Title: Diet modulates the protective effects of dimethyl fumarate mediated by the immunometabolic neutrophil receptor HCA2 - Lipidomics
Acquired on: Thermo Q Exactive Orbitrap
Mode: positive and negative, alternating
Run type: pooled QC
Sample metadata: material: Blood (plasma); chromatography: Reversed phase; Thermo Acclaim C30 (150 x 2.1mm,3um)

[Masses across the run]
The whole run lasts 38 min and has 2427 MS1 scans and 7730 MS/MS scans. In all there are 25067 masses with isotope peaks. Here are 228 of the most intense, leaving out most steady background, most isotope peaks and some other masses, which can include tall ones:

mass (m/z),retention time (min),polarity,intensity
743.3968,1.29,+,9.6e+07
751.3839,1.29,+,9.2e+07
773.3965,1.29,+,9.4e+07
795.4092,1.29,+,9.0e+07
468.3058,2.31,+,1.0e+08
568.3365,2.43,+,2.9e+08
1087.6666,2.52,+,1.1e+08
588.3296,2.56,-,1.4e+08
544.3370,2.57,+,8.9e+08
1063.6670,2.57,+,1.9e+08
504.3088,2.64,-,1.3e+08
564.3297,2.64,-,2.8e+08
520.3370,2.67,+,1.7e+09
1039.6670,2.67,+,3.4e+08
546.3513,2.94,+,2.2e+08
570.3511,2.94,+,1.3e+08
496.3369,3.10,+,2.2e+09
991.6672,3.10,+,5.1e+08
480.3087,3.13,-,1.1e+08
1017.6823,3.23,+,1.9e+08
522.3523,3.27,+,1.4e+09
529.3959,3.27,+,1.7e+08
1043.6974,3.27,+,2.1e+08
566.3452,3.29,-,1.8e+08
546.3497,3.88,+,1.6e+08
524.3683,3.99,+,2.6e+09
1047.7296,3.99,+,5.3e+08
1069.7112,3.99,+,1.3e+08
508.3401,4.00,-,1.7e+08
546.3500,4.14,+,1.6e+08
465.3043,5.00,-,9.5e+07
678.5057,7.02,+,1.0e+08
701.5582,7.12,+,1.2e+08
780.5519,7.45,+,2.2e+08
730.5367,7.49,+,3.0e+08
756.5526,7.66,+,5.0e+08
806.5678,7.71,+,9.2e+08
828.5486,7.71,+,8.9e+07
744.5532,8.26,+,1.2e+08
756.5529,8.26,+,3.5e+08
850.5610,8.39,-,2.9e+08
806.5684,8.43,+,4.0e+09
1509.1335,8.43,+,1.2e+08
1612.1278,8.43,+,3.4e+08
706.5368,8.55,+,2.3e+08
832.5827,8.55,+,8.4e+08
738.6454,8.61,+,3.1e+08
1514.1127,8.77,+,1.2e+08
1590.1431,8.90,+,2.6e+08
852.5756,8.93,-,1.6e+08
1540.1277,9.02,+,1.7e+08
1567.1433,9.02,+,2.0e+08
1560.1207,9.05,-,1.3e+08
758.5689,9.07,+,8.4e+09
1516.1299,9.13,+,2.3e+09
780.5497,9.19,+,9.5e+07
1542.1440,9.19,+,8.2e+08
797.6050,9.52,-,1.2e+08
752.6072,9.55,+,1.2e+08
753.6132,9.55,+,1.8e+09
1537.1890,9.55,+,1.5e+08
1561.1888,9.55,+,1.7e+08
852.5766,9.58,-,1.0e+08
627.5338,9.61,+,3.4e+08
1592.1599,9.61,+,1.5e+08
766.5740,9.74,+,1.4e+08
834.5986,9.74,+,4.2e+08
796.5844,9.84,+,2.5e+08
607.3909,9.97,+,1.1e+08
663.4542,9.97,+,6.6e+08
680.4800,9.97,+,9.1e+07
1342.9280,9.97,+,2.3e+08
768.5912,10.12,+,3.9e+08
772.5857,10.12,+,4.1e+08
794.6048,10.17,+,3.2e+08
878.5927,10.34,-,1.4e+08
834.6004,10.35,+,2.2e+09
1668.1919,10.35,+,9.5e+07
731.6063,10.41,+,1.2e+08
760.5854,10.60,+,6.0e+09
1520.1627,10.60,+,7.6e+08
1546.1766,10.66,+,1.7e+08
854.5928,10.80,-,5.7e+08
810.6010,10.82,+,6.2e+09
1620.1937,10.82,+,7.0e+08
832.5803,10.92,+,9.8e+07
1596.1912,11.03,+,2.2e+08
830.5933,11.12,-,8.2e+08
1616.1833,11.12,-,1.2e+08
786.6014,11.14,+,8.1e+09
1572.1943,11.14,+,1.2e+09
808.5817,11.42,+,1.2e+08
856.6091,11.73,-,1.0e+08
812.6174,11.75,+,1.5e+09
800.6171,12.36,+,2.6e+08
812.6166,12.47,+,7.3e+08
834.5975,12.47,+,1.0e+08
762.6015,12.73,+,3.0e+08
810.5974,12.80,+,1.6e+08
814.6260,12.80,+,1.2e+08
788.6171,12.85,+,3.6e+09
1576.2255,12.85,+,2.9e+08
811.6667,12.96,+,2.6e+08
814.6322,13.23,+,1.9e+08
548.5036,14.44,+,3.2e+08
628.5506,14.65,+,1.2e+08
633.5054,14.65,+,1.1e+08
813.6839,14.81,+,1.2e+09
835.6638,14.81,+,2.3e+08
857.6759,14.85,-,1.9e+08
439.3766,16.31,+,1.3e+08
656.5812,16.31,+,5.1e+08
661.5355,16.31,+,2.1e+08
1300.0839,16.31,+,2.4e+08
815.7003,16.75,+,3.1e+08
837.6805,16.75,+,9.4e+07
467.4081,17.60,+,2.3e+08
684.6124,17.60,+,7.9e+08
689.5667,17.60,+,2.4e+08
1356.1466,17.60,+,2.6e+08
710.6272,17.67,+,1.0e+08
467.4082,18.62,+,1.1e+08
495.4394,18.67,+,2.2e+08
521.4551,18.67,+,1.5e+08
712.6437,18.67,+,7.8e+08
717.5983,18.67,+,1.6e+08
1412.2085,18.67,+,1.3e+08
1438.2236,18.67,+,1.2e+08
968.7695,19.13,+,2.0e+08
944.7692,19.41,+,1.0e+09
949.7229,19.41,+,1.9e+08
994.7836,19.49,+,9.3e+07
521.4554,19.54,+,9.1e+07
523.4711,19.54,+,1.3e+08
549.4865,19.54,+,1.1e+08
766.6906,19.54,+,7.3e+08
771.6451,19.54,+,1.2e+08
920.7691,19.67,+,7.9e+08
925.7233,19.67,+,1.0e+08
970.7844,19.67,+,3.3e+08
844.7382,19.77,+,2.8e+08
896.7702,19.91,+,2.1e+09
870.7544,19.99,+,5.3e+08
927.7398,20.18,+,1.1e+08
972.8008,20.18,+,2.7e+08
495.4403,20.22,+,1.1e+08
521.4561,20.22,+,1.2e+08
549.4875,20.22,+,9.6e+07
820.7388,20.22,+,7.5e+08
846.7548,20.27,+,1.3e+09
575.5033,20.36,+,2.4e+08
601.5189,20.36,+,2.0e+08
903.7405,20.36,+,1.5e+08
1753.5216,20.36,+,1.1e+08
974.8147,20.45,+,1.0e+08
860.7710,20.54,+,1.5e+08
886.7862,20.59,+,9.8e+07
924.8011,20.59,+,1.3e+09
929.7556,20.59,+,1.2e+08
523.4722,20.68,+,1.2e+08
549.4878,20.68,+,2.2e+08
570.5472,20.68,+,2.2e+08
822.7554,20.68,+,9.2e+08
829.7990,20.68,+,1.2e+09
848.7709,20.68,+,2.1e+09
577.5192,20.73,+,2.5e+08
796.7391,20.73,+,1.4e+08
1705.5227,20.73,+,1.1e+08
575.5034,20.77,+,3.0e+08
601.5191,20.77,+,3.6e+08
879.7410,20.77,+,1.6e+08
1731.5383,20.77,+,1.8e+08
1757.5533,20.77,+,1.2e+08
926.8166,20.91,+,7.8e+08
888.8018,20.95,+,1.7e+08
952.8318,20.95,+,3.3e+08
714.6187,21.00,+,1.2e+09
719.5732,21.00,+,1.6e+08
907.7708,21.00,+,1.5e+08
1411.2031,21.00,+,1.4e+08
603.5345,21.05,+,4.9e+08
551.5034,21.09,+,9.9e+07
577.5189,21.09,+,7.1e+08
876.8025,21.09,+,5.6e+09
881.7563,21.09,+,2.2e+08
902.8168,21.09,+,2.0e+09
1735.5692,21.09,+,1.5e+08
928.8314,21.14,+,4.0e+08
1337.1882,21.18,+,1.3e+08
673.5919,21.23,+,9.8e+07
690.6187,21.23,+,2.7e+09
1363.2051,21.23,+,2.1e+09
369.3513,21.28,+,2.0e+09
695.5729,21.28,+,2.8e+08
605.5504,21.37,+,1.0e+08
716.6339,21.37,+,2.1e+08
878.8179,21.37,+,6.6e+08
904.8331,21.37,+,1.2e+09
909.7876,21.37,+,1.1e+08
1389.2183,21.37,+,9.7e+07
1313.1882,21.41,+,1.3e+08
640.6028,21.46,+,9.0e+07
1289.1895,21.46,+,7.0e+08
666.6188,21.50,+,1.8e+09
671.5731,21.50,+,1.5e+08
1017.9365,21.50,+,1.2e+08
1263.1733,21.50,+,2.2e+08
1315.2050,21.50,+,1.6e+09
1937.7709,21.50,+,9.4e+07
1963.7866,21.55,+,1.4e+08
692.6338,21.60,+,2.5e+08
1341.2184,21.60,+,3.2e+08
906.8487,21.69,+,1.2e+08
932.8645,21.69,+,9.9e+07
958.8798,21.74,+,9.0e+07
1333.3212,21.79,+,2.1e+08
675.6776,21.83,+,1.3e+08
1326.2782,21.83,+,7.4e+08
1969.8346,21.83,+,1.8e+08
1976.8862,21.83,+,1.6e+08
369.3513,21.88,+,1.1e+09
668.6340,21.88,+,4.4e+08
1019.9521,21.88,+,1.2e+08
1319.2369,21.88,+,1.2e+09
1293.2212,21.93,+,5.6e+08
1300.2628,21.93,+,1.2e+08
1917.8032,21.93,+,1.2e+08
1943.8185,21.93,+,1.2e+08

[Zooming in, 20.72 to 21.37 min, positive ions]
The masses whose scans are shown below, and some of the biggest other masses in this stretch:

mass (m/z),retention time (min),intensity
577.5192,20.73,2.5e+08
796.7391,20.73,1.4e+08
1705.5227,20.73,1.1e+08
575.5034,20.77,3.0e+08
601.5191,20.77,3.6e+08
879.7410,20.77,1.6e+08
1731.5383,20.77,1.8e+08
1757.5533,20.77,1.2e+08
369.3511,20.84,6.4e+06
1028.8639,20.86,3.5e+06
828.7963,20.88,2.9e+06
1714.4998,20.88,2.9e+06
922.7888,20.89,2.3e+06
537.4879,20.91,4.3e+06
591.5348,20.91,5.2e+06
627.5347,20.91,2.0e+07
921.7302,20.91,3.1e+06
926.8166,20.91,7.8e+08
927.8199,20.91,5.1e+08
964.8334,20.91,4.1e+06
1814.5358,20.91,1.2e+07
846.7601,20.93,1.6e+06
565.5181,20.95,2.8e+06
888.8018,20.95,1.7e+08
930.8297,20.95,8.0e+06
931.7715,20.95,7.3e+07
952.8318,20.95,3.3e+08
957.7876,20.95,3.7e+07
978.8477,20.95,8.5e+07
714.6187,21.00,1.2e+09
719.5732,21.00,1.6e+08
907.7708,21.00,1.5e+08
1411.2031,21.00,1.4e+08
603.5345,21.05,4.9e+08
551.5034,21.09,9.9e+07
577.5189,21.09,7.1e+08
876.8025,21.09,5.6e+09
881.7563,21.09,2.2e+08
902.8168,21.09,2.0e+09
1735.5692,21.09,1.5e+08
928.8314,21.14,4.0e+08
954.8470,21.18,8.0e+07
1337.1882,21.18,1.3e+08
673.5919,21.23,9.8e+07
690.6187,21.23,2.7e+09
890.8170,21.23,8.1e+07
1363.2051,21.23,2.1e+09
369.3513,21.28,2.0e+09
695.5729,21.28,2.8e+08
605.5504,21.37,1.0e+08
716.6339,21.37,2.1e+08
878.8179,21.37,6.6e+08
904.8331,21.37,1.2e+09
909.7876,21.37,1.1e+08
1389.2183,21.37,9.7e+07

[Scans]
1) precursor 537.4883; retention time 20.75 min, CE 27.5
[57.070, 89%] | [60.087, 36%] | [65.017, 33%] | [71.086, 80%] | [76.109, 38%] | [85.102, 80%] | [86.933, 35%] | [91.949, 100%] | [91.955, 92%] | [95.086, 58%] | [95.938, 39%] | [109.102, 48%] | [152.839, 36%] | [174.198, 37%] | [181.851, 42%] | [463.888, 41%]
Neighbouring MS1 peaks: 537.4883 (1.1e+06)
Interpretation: The ion is C34H65O4+. This scan alone may not settle the call. Some main peaks are unassigned, so the spectrum may be mixed.

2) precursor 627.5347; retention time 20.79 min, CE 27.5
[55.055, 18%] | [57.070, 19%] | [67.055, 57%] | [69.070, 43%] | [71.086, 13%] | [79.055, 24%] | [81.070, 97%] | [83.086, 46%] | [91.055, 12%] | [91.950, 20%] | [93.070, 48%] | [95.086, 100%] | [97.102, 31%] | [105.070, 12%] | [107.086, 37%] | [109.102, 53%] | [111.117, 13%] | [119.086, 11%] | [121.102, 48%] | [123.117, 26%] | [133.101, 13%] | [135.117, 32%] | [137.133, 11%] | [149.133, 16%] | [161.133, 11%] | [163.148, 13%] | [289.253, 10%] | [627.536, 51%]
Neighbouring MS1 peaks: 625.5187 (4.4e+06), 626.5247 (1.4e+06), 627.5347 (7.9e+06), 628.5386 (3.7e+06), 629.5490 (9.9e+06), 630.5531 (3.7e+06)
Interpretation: C41H71O4+; most likely C41H72O5 as [M+H-H2O]+. No structure assigned. Confidence 0.87. Class: Glycerolipids.
Fragment ions:
m/z 627.536 C41H71O4+ (precursor)
m/z 289.253 C20H33O+
m/z 163.148 C12H19+
m/z 161.133 C12H17+
m/z 149.133 C11H17+
m/z 137.133 C10H17+
m/z 135.117 C10H15+
m/z 133.101 C10H13+
m/z 123.117 C9H15+
m/z 121.102 C9H13+
m/z 119.086 C9H11+
m/z 111.117 C8H15+
m/z 109.102 C8H13+
m/z 107.086 C8H11+
m/z 105.070 C8H9+
m/z 97.102 C7H13+
m/z 95.086 C7H11+
m/z 93.070 C7H9+
m/z 91.055 C7H7+
m/z 83.086 C6H11+
m/z 81.070 C6H9+
m/z 79.055 C6H7+
m/z 71.086 C5H11+
m/z 69.070 C5H9+
m/z 67.055 C5H7+
m/z 57.070 C4H9+
m/z 55.055 C4H7+

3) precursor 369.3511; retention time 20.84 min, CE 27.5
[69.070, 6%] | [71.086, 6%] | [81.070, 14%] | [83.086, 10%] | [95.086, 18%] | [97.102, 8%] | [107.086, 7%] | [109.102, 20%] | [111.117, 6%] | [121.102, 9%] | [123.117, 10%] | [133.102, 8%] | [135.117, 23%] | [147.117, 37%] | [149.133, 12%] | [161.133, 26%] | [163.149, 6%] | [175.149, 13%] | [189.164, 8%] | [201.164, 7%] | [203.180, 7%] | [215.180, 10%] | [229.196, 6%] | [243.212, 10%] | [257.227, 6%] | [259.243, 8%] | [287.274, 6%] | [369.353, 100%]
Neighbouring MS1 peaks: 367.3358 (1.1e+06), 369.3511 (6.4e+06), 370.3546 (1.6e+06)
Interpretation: The ion is C27H45+. Confidence 1.00. Class: Steroids and steroid derivatives.
Fragment ions:
m/z 369.353 C27H45+ (precursor)
m/z 287.274 C21H35+ (loss of C6H10)
m/z 259.243 C19H31+
m/z 257.227 C19H29+
m/z 243.212 C18H27+
m/z 229.196 C17H25+
m/z 215.180 C16H23+
m/z 203.180 C15H23+
m/z 201.164 C15H21+
m/z 189.164 C14H21+
m/z 175.149 C13H19+
m/z 163.149 C12H19+
m/z 161.133 C12H17+
m/z 149.133 C11H17+
m/z 147.117 C11H15+
m/z 135.117 C10H15+
m/z 133.102 C10H13+
m/z 123.117 C9H15+
m/z 121.102 C9H13+
m/z 111.117 C8H15+
m/z 109.102 C8H13+
m/z 107.086 C8H11+
m/z 97.102 C7H13+
m/z 95.086 C7H11+
m/z 83.086 C6H11+
m/z 81.070 C6H9+
m/z 71.086 C5H11+
m/z 69.070 C5H9+

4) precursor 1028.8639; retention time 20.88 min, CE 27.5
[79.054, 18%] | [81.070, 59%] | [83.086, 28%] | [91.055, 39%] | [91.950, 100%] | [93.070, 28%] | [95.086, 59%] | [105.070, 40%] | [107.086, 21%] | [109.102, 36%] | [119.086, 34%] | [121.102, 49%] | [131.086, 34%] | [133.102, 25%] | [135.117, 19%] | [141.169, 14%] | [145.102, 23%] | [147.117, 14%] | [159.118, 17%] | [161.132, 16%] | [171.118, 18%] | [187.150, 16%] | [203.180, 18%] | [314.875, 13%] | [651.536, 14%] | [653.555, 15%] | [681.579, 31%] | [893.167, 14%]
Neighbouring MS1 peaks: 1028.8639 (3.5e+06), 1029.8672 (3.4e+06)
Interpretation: The ion is C67H114NO6+. Confidence 0.92.
Fragment ions:
m/z 681.579 C45H77O4+
m/z 653.555 C43H73O4+
m/z 651.536 C43H71O4+
m/z 203.180 C15H23+
m/z 187.150 C14H19+
m/z 171.118 C13H15+
m/z 161.132 C12H17+
m/z 159.118 C12H15+
m/z 147.117 C11H15+
m/z 145.102 C11H13+
m/z 135.117 C10H15+
m/z 133.102 C10H13+
m/z 131.086 C10H11+
m/z 121.102 C9H13+
m/z 119.086 C9H11+
m/z 109.102 C8H13+
m/z 107.086 C8H11+
m/z 105.070 C8H9+
m/z 95.086 C7H11+
m/z 93.070 C7H9+
m/z 91.055 C7H7+
m/z 83.086 C6H11+
m/z 81.070 C6H9+
m/z 79.054 C6H7+

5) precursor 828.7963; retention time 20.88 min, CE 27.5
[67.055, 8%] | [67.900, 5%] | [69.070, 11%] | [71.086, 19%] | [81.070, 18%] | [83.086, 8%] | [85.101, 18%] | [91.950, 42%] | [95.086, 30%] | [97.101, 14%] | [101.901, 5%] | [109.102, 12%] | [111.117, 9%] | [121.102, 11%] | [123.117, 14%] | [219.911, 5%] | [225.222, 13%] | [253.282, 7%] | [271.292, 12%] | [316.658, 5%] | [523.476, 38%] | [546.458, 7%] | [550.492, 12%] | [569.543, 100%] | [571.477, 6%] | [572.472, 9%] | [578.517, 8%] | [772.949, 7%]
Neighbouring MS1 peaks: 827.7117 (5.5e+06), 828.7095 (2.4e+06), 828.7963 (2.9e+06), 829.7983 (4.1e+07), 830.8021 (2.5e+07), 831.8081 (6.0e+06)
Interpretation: By mass alone: 123.117 C9H15+, 121.102 C9H13+, 111.117 C8H15+, 109.102 C8H13+, 97.101 C7H13+, 95.086 C7H11+, 85.101 C6H13+, 83.086 C6H11+, 81.070 C6H9+, 71.086 C5H11+, 69.070 C5H9+, 67.055 C5H7+.

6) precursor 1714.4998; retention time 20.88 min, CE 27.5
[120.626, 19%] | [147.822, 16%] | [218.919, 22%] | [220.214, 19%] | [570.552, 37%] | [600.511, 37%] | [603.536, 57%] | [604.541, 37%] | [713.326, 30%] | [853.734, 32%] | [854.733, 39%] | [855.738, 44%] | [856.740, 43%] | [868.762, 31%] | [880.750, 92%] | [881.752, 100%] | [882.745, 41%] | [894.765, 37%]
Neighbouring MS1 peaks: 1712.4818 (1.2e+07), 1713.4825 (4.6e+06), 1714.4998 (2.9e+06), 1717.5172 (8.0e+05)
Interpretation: Tentative composition C110H201O12+. This ion alone may not settle the call. Some main peaks are unassigned, so the spectrum may be mixed.

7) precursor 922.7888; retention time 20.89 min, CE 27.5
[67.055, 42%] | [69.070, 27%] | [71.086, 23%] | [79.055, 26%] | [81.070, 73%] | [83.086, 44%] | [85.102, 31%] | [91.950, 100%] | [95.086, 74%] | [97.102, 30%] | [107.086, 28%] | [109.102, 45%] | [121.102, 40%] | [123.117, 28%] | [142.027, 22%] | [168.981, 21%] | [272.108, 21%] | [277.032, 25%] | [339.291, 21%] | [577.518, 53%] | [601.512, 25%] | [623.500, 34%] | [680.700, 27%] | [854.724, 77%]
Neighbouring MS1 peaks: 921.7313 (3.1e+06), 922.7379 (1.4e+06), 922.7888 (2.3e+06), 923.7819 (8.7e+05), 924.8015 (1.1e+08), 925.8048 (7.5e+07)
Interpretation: Tentative composition C59H104NO6+. Confidence 0.66.
Fragment ions:
m/z 854.724 C54H96NO6+ (loss of C5H8)
m/z 577.518 C37H69O4+
m/z 339.291 C21H39O3+
m/z 272.108 C19H14NO+
m/z 123.117 C9H15+
m/z 121.102 C9H13+
m/z 109.102 C8H13+
m/z 107.086 C8H11+
m/z 97.102 C7H13+
m/z 95.086 C7H11+
m/z 85.102 C6H13+
m/z 83.086 C6H11+
m/z 81.070 C6H9+
m/z 79.055 C6H7+
m/z 71.086 C5H11+
m/z 69.070 C5H9+
m/z 67.055 C5H7+

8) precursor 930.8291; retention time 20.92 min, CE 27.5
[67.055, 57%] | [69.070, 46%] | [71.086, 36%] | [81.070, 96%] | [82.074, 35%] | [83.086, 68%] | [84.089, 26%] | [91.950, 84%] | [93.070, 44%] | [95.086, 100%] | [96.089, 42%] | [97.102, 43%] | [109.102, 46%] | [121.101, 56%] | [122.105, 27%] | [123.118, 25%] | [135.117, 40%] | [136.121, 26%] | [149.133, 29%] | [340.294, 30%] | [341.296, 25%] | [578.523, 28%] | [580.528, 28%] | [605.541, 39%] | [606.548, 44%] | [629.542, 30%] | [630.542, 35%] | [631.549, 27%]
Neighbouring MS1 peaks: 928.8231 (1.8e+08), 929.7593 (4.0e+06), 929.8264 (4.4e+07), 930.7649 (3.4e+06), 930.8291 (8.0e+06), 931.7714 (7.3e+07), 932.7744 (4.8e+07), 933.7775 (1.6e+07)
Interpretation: By mass alone: 149.133 C11H17+, 135.117 C10H15+, 123.118 C9H15+, 121.101 C9H13+, 109.102 C8H13+, 97.102 C7H13+, 95.086 C7H11+, 93.070 C7H9+, 83.086 C6H11+, 81.070 C6H9+, 71.086 C5H11+, 69.070 C5H9+, 67.055 C5H7+.

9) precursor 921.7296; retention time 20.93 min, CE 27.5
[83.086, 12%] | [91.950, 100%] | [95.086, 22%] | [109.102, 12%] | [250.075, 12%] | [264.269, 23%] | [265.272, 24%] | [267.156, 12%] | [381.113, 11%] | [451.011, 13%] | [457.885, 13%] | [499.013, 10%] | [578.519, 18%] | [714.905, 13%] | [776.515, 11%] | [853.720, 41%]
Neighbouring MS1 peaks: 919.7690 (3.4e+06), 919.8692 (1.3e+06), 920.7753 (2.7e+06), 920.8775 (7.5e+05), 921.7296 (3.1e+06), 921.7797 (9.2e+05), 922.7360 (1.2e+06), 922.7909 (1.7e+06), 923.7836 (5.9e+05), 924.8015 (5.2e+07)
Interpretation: The ion is C57H102KO6+. This ion alone may not settle the call.

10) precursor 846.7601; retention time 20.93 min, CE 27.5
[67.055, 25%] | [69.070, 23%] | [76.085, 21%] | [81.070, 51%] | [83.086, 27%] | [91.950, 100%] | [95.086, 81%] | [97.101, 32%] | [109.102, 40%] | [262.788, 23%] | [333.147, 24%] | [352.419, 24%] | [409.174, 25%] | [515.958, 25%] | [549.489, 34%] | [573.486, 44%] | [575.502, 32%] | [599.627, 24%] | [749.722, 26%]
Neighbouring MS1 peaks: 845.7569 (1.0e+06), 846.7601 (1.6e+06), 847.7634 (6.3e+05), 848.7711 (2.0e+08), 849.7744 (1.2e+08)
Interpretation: Tentative composition C53H100NO6+. This scan alone may not settle the call. Confidence 0.71.
Fragment ions:
m/z 749.722 C52H93O2+
m/z 575.502 C37H67O4+
m/z 573.486 C37H65O4+
m/z 549.489 C35H65O4+
m/z 109.102 C8H13+
m/z 97.101 C7H13+
m/z 95.086 C7H11+
m/z 83.086 C6H11+
m/z 81.070 C6H9+
m/z 69.070 C5H9+
m/z 67.055 C5H7+

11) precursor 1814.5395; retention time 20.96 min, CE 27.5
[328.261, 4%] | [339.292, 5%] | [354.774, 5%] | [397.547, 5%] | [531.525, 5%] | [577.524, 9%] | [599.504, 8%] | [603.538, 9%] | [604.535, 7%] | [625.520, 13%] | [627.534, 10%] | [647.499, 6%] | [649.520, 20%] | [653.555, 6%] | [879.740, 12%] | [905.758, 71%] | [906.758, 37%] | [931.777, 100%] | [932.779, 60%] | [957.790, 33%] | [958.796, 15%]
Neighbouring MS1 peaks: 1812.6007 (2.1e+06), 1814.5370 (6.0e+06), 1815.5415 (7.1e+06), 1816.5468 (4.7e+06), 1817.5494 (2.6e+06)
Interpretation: The ion is C118H205O12+. This ion alone may not settle the call. Some main peaks are unassigned, so the spectrum may be mixed.

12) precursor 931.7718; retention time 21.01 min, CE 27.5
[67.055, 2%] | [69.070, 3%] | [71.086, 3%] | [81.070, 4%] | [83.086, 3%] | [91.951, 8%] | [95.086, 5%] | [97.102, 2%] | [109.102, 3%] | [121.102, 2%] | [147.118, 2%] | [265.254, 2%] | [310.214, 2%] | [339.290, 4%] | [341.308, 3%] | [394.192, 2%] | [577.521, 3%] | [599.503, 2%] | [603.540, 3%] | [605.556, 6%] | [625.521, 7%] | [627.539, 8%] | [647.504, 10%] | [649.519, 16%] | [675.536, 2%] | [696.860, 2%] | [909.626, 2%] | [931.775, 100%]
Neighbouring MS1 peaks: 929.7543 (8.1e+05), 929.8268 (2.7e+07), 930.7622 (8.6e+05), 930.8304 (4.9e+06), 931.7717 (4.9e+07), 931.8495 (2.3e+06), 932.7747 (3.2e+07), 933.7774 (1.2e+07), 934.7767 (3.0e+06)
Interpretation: Tentative composition C59H104NaO6+.
Fragment ions:
m/z 931.775 C59H104NaO6+ (precursor)
m/z 675.536 C43H72NaO4+
m/z 647.504 C41H68NaO4+
m/z 605.556 C39H73O4+
m/z 603.540 C39H71O4+
m/z 341.308 C21H41O3+
m/z 265.254 C18H33O+
m/z 147.118 C11H15+
m/z 121.102 C9H13+
m/z 109.102 C8H13+
m/z 97.102 C7H13+
m/z 95.086 C7H11+
m/z 83.086 C6H11+
m/z 81.070 C6H9+
m/z 71.086 C5H11+
m/z 69.070 C5H9+
m/z 67.055 C5H7+

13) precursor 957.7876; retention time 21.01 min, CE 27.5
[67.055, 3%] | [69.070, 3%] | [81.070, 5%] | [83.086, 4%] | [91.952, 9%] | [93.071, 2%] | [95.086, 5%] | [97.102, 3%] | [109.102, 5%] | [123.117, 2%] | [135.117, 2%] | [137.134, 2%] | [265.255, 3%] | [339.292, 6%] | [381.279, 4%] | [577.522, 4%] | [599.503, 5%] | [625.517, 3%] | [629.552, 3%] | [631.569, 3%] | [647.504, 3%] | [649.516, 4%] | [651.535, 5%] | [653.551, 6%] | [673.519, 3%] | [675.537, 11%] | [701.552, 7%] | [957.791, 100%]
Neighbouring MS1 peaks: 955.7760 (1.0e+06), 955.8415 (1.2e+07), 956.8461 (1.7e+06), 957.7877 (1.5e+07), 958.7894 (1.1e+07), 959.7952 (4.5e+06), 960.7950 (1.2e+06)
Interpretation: Tentative composition C61H106NaO6+.
Fragment ions:
m/z 957.791 C61H106NaO6+ (precursor)
m/z 701.552 C45H74NaO4+
m/z 673.519 C43H70NaO4+
m/z 649.516 C41H70NaO4+
m/z 339.292 C21H39O3+
m/z 265.255 C18H33O+
m/z 137.134 C10H17+
m/z 135.117 C10H15+
m/z 123.117 C9H15+
m/z 109.102 C8H13+
m/z 97.102 C7H13+
m/z 95.086 C7H11+
m/z 93.071 C7H9+
m/z 83.086 C6H11+
m/z 81.070 C6H9+
m/z 69.070 C5H9+
m/z 67.055 C5H7+

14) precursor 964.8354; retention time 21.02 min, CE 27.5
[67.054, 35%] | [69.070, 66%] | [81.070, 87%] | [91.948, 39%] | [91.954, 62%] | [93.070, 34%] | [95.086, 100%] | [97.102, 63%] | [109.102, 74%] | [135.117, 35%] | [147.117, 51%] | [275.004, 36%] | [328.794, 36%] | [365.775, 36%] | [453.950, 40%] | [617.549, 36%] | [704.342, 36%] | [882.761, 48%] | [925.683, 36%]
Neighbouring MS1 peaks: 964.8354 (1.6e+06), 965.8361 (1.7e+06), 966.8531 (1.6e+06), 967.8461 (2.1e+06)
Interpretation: Tentative composition C62H110NO6+. Confidence 0.77.
Fragment ions:
m/z 882.761 C56H100NO6+ (loss of C6H10)
m/z 617.549 C40H73O4+
m/z 147.117 C11H15+
m/z 135.117 C10H15+
m/z 109.102 C8H13+
m/z 97.102 C7H13+
m/z 95.086 C7H11+
m/z 93.070 C7H9+
m/z 81.070 C6H9+
m/z 69.070 C5H9+
m/z 67.054 C5H7+

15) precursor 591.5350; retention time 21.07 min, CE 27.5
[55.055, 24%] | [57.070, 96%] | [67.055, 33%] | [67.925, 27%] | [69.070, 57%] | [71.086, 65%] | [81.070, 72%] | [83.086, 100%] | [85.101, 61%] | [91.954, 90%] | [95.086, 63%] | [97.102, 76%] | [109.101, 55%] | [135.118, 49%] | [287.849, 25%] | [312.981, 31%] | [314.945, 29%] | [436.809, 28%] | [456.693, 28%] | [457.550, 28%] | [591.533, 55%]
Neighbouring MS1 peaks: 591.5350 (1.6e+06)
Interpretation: Tentative composition C38H71O4+.
Fragment ions:
m/z 591.533 C38H71O4+ (precursor)
m/z 135.118 C10H15+
m/z 109.101 C8H13+
m/z 97.102 C7H13+
m/z 95.086 C7H11+
m/z 85.101 C6H13+
m/z 83.086 C6H11+
m/z 81.070 C6H9+
m/z 71.086 C5H11+
m/z 69.070 C5H9+
m/z 67.055 C5H7+
m/z 57.070 C4H9+
m/z 55.055 C4H7+

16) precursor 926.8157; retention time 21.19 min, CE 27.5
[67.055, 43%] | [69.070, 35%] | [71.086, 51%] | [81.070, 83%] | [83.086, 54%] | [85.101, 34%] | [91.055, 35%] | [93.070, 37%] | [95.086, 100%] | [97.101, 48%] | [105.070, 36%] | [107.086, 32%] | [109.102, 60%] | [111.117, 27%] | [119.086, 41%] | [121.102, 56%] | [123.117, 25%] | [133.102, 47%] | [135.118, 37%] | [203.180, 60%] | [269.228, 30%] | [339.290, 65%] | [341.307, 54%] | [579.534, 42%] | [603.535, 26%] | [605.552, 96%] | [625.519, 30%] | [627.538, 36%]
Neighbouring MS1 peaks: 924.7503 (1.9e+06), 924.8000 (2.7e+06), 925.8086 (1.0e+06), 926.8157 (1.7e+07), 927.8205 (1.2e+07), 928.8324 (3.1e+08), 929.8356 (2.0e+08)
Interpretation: triacylglycerol; TG 56:5; C59H104O6; [M+NH4]+.
Fragment ions:
m/z 627.538 C41H71O4+
m/z 625.519 C41H69O4+
m/z 605.552 C39H73O4+
m/z 603.535 C39H71O4+
m/z 579.534 C37H71O4+
m/z 341.307 C21H41O3+
m/z 339.290 C21H39O3+
m/z 269.228 C20H29+
m/z 203.180 C15H23+
m/z 135.118 C10H15+
m/z 133.102 C10H13+
m/z 123.117 C9H15+
m/z 121.102 C9H13+
m/z 119.086 C9H11+
m/z 111.117 C8H15+
m/z 109.102 C8H13+
m/z 107.086 C8H11+
m/z 105.070 C8H9+
m/z 97.101 C7H13+
m/z 95.086 C7H11+
m/z 93.070 C7H9+
m/z 91.055 C7H7+
m/z 85.101 C6H13+
m/z 83.086 C6H11+
m/z 81.070 C6H9+
m/z 71.086 C5H11+
m/z 69.070 C5H9+
m/z 67.055 C5H7+

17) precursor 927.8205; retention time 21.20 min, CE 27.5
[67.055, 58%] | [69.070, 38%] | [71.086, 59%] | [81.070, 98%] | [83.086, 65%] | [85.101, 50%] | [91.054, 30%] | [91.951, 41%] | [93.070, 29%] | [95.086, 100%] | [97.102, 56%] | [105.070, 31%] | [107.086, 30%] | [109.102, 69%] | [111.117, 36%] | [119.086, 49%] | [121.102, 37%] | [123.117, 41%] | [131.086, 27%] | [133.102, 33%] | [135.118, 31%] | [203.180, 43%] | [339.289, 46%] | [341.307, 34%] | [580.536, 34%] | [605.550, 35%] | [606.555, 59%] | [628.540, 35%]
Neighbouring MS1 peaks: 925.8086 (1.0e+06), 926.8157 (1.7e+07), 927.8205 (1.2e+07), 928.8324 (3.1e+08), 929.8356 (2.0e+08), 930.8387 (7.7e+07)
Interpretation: The ion is C59H108NO6+. Confidence 0.98. Class: Glycerolipids. The selected precursor is its M+1 isotope peak.

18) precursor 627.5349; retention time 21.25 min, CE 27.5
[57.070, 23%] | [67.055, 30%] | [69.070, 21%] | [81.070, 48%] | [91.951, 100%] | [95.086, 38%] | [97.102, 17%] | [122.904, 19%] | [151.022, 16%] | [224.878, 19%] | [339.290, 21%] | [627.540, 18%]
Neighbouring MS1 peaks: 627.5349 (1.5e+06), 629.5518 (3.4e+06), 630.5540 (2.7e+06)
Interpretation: Tentative composition C41H71O4+. This scan alone may not settle the call. Confidence 0.85.
Fragment ions:
m/z 627.540 C41H71O4+ (precursor)
m/z 339.290 C21H39O3+
m/z 97.102 C7H13+
m/z 95.086 C7H11+
m/z 81.070 C6H9+
m/z 69.070 C5H9+
m/z 67.055 C5H7+
m/z 57.070 C4H9+

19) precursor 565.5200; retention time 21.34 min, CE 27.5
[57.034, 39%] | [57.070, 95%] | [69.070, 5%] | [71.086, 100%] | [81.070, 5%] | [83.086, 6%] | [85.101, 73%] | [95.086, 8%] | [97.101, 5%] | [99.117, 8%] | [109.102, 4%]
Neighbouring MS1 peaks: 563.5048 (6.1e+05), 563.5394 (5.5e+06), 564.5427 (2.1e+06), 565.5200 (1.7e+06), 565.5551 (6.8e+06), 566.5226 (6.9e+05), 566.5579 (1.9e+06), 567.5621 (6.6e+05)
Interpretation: Tentative composition C36H69O4+. The spectrum may be mixed.
Fragment ions:
m/z 109.102 C8H13+
m/z 99.117 C7H15+
m/z 97.101 C7H13+
m/z 95.086 C7H11+
m/z 85.101 C6H13+
m/z 83.086 C6H11+
m/z 81.070 C6H9+
m/z 71.086 C5H11+
m/z 69.070 C5H9+
m/z 57.070 C4H9+
m/z 57.034 C3H5O+

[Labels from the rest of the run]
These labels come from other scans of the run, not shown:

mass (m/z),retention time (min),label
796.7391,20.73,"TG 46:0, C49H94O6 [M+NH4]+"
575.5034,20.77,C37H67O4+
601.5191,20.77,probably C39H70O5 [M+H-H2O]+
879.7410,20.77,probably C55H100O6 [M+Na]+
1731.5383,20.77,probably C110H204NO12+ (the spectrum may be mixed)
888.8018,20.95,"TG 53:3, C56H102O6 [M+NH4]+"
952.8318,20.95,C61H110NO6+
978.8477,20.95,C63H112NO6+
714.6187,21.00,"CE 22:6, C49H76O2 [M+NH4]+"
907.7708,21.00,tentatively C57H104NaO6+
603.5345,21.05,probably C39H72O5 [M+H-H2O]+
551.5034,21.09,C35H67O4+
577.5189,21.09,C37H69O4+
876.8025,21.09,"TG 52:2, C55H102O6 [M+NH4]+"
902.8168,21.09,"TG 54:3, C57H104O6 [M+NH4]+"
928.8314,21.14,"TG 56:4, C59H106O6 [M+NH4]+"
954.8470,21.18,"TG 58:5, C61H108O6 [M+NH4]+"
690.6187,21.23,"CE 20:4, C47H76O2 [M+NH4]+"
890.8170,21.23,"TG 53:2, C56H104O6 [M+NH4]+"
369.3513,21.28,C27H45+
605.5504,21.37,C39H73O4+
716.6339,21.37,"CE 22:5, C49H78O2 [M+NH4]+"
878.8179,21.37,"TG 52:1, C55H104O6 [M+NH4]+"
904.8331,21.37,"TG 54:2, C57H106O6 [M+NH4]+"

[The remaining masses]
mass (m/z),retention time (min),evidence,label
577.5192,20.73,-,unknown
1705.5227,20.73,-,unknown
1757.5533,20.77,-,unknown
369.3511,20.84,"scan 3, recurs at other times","C27H45+ (perhaps background, or a peak's tail)"
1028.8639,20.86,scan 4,C67H114NO6+
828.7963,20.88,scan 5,unknown
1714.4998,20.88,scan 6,tentatively C110H201O12+ (the spectrum may be mixed)
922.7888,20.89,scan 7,tentatively C59H104NO6+
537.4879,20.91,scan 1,probably C34H65O4+ (the spectrum may be mixed)
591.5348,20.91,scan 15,tentatively C38H71O4+
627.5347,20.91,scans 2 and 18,probably C41H72O5 [M+H-H2O]+
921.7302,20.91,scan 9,probably C57H102KO6+
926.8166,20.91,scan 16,"TG 56:5, C59H104O6 [M+NH4]+"
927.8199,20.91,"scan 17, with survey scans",probably an isotope peak of 926.8166
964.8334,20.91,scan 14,tentatively C62H110NO6+
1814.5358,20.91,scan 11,probably C118H205O12+ (the spectrum may be mixed)
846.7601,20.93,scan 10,tentatively C53H100NO6+
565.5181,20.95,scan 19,tentatively C36H69O4+ (the spectrum may be mixed)
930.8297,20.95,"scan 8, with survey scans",probably an isotope peak of 929.8266
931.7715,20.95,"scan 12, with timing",probably [M+Na]+ of the molecule that gives 926.8166 (TG 56:5)
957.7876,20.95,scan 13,tentatively C61H106NaO6+
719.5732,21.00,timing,probably [M+Na]+ of the molecule that gives 714.6187 (CE 22:6)
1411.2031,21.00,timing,probably [2M+NH4]+ of the molecule that gives 714.6187 (CE 22:6)
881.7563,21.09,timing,probably [M+Na]+ of the molecule that gives 876.8025 (TG 52:2)
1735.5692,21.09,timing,probably [2M+NH4]+ of the molecule that gives 876.8025 (TG 52:2)
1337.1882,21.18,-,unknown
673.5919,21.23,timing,probably [M+H]+ of the molecule that gives 690.6187 (CE 20:4)
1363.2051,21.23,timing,probably [2M+NH4]+ of the molecule that gives 690.6187 (CE 20:4)
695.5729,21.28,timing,probably [M+Na]+ of the molecule that gives 690.6187 (CE 20:4)
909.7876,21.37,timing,probably [M+Na]+ of the molecule that gives 904.8331 (TG 54:2)
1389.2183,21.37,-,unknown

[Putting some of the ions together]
- At 20.91 min, 2 masses probably come from one molecule, TG 56:5 (C59H104O6): 926.8166 [M+NH4]+ and 931.7715 [M+Na]+.
- At 21.00 min, 3 masses probably come from one molecule, CE 22:6 (C49H76O2): 714.6187 [M+NH4]+, 719.5732 [M+Na]+ and 1411.2031 [2M+NH4]+.
- At 21.09 min, 3 masses probably come from one molecule, TG 52:2 (C55H102O6): 876.8025 [M+NH4]+, 881.7563 [M+Na]+ and 1735.5692 [2M+NH4]+.
- At 21.23 min, 4 masses probably come from one molecule, CE 20:4 (C47H76O2): 690.6187 [M+NH4]+, 673.5919 [M+H]+, 695.5729 [M+Na]+ and 1363.2051 [2M+NH4]+.
- At 21.37 min, 2 masses probably come from one molecule, TG 54:2 (C57H106O6): 904.8331 [M+NH4]+ and 909.7876 [M+Na]+.